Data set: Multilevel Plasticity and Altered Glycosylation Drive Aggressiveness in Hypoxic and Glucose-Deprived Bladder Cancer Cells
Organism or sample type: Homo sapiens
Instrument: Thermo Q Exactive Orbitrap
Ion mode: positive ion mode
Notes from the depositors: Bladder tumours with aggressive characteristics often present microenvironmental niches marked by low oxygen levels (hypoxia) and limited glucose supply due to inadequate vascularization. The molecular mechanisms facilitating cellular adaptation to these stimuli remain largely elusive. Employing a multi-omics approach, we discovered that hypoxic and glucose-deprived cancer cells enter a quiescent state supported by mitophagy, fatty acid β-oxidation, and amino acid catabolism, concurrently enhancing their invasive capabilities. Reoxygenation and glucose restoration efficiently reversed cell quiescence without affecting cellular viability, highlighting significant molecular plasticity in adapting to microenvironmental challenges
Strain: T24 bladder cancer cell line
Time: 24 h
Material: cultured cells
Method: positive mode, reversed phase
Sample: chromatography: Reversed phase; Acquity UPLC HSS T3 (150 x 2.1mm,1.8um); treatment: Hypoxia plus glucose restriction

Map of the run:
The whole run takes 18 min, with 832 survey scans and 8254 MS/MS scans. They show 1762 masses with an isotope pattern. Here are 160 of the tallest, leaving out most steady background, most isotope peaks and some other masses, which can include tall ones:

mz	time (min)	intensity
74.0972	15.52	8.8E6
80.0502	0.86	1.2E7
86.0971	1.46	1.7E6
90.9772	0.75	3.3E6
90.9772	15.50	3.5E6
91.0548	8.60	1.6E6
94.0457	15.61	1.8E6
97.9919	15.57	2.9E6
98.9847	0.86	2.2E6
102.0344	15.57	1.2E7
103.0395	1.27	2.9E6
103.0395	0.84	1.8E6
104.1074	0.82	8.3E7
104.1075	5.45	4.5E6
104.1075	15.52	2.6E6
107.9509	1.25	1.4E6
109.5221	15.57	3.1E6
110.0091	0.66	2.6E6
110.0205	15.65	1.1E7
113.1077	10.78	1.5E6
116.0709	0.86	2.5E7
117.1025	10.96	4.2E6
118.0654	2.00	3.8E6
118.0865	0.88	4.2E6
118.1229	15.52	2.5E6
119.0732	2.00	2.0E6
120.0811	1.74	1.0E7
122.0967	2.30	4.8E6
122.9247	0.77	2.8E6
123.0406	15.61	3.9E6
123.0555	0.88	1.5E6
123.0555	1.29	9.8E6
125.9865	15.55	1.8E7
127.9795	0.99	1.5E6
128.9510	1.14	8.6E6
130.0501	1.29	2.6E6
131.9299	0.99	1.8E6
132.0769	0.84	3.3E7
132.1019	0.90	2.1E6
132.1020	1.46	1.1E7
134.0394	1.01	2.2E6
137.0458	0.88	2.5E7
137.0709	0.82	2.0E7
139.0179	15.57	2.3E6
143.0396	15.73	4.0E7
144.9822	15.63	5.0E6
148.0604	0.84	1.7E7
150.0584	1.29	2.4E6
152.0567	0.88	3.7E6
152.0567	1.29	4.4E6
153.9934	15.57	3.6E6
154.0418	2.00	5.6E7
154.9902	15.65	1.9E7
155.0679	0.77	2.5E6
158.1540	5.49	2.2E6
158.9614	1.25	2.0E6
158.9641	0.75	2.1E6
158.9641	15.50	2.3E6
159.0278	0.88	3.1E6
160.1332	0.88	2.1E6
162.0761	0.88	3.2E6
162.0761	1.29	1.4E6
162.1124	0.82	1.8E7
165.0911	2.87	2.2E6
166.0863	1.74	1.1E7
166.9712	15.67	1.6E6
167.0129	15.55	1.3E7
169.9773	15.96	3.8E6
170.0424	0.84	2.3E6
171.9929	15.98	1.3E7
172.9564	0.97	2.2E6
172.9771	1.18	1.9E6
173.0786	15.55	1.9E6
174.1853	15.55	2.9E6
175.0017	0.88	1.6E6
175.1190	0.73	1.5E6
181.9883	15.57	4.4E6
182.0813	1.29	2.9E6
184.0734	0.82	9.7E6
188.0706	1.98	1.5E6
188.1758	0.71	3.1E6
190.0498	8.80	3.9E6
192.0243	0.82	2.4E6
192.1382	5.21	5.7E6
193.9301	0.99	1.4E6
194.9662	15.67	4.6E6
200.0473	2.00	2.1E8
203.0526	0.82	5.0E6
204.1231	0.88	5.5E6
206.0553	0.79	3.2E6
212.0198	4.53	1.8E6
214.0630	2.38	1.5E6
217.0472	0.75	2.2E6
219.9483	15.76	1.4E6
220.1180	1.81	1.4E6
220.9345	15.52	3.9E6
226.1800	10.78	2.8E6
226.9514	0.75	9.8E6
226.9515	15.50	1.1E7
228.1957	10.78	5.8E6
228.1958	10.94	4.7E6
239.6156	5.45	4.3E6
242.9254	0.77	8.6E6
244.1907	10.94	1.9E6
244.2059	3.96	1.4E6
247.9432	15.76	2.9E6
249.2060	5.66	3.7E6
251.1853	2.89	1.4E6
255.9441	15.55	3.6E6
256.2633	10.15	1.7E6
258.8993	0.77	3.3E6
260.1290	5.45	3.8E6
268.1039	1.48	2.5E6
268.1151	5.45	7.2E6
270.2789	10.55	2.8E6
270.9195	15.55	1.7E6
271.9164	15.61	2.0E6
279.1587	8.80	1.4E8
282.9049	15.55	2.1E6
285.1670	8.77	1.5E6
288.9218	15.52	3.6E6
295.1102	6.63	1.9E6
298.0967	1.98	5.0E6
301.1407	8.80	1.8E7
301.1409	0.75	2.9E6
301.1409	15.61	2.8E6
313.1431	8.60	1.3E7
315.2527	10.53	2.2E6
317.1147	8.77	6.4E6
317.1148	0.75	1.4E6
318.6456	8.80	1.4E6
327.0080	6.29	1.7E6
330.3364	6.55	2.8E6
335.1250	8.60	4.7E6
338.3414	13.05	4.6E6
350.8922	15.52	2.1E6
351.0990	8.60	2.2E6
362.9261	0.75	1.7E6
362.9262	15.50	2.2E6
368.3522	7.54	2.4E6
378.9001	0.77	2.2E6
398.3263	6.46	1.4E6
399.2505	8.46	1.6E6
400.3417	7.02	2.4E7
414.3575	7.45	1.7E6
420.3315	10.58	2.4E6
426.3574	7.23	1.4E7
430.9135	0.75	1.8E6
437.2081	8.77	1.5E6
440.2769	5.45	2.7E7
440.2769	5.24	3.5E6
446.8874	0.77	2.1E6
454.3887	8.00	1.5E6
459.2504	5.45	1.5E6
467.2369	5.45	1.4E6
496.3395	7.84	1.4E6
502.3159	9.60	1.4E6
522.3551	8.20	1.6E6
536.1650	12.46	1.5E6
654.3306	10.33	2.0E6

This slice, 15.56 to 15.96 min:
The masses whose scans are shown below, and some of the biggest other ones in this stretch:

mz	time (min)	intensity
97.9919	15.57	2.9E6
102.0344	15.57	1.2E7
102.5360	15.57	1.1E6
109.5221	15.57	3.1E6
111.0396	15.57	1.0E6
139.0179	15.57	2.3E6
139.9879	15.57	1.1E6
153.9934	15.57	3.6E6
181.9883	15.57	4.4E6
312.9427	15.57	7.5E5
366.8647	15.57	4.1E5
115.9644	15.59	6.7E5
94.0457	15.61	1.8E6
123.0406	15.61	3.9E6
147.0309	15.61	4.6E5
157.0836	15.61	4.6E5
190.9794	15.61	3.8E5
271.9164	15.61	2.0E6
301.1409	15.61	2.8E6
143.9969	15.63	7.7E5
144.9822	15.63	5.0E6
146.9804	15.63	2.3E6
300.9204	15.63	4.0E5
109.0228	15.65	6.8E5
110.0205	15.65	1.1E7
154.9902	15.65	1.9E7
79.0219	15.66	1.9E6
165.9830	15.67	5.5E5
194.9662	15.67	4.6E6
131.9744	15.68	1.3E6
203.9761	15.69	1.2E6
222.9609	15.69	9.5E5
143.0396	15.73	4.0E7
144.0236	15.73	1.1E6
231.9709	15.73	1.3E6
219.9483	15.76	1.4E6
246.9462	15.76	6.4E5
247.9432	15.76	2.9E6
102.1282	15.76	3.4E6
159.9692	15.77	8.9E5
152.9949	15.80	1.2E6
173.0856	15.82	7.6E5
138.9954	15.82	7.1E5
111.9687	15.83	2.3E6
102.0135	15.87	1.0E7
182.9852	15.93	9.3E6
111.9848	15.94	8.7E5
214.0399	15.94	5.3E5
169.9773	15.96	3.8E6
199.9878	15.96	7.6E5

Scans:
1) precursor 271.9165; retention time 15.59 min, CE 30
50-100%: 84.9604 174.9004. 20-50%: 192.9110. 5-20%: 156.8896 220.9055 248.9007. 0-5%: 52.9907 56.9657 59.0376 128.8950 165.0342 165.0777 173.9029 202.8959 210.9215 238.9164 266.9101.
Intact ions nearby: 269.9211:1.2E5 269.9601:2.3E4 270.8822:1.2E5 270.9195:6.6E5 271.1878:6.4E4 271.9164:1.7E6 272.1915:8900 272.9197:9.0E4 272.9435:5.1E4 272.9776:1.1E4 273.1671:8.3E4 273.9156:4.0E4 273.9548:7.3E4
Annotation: Likely inorganic or metal-containing ion. Confidence 0.80.

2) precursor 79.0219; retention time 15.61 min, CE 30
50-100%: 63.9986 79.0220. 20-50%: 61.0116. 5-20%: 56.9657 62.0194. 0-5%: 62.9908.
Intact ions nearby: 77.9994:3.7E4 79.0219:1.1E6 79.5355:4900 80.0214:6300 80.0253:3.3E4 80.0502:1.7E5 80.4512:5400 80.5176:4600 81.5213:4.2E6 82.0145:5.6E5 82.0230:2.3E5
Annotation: Tentative composition C2H7OS+. Confidence 0.90.
Peaks: m/z 79.0220 C2H7OS+ (precursor) | m/z 61.0116 C2H5S+ (loss of H2O)
Chance of each structure for C2H6OS [M+H]+: Dimethyl sulfoxide, C[S+](C)[O-]: 0.41 | 2-Mercaptoethanol, OCCS: 0.04 | none of these: 0.55

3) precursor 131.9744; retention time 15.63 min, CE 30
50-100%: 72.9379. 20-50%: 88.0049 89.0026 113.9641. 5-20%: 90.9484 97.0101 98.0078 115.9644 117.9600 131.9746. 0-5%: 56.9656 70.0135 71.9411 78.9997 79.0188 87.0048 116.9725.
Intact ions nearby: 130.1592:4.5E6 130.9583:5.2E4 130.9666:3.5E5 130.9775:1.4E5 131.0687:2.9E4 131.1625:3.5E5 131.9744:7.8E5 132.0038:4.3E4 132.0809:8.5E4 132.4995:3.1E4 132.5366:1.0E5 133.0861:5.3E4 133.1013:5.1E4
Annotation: Likely iron adduct ion: FeC2H6NO2+. Confidence 0.97.

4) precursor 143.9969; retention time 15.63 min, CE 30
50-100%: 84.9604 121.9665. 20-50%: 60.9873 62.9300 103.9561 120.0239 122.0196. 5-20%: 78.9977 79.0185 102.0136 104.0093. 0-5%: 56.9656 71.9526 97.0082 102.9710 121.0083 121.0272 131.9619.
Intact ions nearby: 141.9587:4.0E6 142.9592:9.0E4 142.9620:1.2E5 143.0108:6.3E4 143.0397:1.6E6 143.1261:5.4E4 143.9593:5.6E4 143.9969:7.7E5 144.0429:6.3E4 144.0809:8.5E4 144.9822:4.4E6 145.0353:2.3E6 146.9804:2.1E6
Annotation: Likely inorganic or metal-containing ion. Confidence 0.80.

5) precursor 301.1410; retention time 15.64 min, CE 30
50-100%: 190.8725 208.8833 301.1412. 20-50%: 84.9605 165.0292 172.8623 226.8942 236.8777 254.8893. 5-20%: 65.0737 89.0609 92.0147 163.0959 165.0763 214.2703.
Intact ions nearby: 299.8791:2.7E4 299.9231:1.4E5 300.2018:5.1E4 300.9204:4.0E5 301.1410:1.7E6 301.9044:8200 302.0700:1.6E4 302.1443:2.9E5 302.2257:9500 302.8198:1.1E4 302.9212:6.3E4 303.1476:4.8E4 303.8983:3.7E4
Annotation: The ion is C16H22NaO4+. Another ion of the same compound would help confirm this. Much of the strong signal is not assigned to this ion.

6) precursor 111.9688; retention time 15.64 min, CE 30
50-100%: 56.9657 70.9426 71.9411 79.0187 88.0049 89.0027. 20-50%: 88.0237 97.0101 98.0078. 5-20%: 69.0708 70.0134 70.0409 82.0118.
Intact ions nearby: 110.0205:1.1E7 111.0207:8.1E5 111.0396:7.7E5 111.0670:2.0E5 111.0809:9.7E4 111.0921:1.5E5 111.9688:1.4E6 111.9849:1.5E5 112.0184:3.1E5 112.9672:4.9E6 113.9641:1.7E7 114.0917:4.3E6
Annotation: No confident match or formula.

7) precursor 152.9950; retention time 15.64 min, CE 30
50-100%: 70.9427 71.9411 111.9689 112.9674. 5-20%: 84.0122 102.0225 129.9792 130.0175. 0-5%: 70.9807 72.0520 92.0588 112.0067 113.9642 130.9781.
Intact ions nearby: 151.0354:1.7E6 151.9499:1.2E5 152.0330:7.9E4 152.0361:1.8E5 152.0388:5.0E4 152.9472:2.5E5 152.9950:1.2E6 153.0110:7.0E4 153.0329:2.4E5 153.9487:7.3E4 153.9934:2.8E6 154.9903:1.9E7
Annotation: Likely inorganic or metal-containing ion. Confidence 0.80.

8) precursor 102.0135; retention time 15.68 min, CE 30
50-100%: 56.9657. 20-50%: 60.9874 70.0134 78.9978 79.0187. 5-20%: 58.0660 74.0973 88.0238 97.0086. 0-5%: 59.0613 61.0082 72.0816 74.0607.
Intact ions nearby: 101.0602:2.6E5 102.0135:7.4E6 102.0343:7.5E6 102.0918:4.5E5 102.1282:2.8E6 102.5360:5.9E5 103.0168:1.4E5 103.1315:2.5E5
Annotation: Unassigned. The spectrum may be mixed.

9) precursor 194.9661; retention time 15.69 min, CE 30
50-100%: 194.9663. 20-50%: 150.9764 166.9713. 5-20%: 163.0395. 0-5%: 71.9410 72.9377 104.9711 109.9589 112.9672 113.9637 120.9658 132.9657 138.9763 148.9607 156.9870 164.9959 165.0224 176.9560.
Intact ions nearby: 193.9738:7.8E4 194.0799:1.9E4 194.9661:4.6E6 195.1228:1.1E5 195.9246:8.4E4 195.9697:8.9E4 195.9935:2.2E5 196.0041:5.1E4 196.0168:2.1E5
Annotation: Likely inorganic or metal-containing ion. Confidence 0.80.

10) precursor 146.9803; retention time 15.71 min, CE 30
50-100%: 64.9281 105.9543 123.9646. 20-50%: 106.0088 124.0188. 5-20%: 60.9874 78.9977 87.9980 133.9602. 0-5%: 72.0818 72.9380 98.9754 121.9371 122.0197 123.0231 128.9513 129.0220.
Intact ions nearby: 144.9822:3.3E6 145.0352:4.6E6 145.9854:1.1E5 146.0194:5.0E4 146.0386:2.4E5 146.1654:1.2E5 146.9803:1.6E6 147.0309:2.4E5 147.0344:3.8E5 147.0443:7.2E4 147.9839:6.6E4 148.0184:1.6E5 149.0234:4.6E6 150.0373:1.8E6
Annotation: Likely inorganic or metal-containing ion. Confidence 0.80.

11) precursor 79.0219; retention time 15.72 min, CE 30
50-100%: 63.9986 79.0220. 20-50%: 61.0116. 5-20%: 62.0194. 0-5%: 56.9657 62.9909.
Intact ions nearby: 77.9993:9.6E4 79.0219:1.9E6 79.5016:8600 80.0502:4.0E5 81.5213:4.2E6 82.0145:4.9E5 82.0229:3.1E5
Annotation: Tentative composition C2H7OS+. Confidence 0.90.
Peaks: m/z 79.0220 C2H7OS+ (precursor) | m/z 61.0116 C2H5S+ (loss of H2O)
Chance of each structure for C2H6OS [M+H]+: Dimethyl sulfoxide, C[S+](C)[O-]: 0.41 | 2-Mercaptoethanol, OCCS: 0.04 | none of these: 0.55

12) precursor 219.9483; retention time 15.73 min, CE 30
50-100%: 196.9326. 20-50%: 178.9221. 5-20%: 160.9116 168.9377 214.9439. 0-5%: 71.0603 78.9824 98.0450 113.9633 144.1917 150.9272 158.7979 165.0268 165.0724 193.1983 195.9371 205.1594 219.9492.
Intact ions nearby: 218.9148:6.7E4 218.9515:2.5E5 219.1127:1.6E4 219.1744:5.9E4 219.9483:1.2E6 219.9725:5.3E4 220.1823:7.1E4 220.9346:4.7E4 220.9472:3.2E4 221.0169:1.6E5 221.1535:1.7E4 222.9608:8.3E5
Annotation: Likely inorganic or metal-containing ion. Confidence 0.80.

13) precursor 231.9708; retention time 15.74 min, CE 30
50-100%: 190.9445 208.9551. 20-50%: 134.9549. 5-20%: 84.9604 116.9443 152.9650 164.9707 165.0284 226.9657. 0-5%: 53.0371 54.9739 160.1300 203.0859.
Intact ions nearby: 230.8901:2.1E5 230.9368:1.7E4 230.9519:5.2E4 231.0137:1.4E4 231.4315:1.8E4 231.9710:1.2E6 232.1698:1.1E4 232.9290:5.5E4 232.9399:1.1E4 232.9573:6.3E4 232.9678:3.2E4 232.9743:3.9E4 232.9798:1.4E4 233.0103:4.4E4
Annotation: Likely inorganic or metal-containing ion. Confidence 0.80.

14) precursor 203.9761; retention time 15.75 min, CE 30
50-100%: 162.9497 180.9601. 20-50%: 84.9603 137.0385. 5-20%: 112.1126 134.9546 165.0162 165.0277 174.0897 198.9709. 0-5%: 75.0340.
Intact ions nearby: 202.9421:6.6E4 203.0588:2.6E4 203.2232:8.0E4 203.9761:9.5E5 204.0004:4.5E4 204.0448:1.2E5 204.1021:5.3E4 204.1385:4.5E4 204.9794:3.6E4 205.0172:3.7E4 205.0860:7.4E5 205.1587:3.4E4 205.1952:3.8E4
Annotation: Likely inorganic or metal-containing ion. Confidence 0.80.

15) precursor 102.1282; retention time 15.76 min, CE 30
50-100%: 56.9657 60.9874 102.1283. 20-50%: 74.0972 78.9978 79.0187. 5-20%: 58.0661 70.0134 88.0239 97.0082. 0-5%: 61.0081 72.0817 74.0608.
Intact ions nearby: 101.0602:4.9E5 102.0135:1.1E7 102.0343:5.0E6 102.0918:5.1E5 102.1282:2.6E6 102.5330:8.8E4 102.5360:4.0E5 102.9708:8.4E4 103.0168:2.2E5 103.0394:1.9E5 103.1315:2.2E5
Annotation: Tentative composition C6H16N+. A better scan would help confirm this. Much of the strong signal is not assigned to this ion. The spectrum may be mixed.

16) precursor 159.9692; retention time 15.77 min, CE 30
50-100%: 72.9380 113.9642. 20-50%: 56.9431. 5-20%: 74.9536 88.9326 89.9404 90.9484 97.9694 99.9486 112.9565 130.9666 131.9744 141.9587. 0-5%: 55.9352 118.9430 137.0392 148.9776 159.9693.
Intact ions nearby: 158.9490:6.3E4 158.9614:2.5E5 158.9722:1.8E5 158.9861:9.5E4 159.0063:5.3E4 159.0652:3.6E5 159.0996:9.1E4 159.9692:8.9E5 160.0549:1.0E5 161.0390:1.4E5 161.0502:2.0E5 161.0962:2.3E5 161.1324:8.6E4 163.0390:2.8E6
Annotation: Likely inorganic or metal-containing ion. Confidence 0.80.

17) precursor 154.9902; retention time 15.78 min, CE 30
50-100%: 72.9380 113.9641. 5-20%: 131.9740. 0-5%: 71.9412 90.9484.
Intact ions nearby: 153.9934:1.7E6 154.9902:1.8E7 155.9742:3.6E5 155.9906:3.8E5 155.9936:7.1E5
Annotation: Likely inorganic or metal-containing ion. Confidence 0.80.

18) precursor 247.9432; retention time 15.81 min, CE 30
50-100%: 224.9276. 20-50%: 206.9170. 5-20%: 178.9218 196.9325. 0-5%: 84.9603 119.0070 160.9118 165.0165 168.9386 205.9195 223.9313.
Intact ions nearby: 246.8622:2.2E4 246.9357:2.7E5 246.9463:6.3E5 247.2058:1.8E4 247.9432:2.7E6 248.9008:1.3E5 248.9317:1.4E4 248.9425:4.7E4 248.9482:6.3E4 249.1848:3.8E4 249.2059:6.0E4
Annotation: Likely inorganic or metal-containing ion. Confidence 0.80.

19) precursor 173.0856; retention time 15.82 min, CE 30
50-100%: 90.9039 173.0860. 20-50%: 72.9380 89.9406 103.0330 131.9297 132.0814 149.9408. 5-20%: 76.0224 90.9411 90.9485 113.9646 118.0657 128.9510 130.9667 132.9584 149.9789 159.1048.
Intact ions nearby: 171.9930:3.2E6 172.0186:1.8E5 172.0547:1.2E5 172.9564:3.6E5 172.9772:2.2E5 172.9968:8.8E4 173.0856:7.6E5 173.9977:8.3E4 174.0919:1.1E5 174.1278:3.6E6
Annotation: Tentative composition C6H13N4S+. Much of the strong signal is not assigned to this ion. The spectrum may be mixed.

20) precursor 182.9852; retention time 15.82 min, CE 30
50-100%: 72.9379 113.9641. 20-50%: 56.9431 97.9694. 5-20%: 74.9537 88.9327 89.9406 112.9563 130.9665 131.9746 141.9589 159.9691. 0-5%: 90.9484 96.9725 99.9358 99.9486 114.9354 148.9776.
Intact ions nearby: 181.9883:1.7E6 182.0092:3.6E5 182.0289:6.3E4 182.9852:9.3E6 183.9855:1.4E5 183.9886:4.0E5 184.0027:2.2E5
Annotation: Likely inorganic or metal-containing ion. Confidence 0.80.

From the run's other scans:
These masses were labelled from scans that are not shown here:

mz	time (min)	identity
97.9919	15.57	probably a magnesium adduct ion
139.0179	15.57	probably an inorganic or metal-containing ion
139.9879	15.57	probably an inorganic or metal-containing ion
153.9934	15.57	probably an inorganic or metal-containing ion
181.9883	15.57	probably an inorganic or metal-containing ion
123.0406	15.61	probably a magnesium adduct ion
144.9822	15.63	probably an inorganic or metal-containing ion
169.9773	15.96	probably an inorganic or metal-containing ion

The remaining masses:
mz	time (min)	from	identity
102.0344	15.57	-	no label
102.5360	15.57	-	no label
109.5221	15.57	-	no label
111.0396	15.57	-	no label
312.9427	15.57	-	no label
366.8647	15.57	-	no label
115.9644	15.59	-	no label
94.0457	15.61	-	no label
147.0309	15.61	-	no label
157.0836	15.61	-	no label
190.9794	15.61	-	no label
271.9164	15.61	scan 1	probably an inorganic or metal-containing ion
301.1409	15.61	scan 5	probably C16H22NaO4+ (the spectrum may be mixed)
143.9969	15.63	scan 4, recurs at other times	probably an inorganic or metal-containing ion (perhaps background, or a peak's tail)
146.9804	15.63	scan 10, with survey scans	probably an isotope peak of 144.9822
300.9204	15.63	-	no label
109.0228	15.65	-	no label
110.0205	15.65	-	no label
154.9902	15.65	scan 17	probably an inorganic or metal-containing ion
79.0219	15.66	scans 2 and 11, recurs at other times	tentatively C2H7OS+ (perhaps background, or a peak's tail)
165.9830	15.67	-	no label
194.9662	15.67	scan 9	probably an inorganic or metal-containing ion
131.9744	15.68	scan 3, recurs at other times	probably an iron adduct ion (perhaps background, or a peak's tail)
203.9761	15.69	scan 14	probably an inorganic or metal-containing ion
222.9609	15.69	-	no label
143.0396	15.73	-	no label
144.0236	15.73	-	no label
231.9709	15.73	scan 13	probably an inorganic or metal-containing ion
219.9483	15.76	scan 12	probably an inorganic or metal-containing ion
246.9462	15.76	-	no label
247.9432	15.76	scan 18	probably an inorganic or metal-containing ion
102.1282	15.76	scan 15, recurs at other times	tentatively C6H16N+ (the spectrum may be mixed) (perhaps background, or a peak's tail)
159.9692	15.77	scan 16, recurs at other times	probably an inorganic or metal-containing ion (perhaps background, or a peak's tail)
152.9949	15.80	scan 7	probably an inorganic or metal-containing ion
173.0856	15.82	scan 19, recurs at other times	tentatively C6H13N4S+ (the spectrum may be mixed) (perhaps background, or a peak's tail)
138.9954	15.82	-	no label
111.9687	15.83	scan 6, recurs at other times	no label (perhaps background, or a peak's tail)
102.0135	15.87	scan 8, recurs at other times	no label (perhaps background, or a peak's tail)
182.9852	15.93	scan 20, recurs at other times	probably an inorganic or metal-containing ion (perhaps background, or a peak's tail)
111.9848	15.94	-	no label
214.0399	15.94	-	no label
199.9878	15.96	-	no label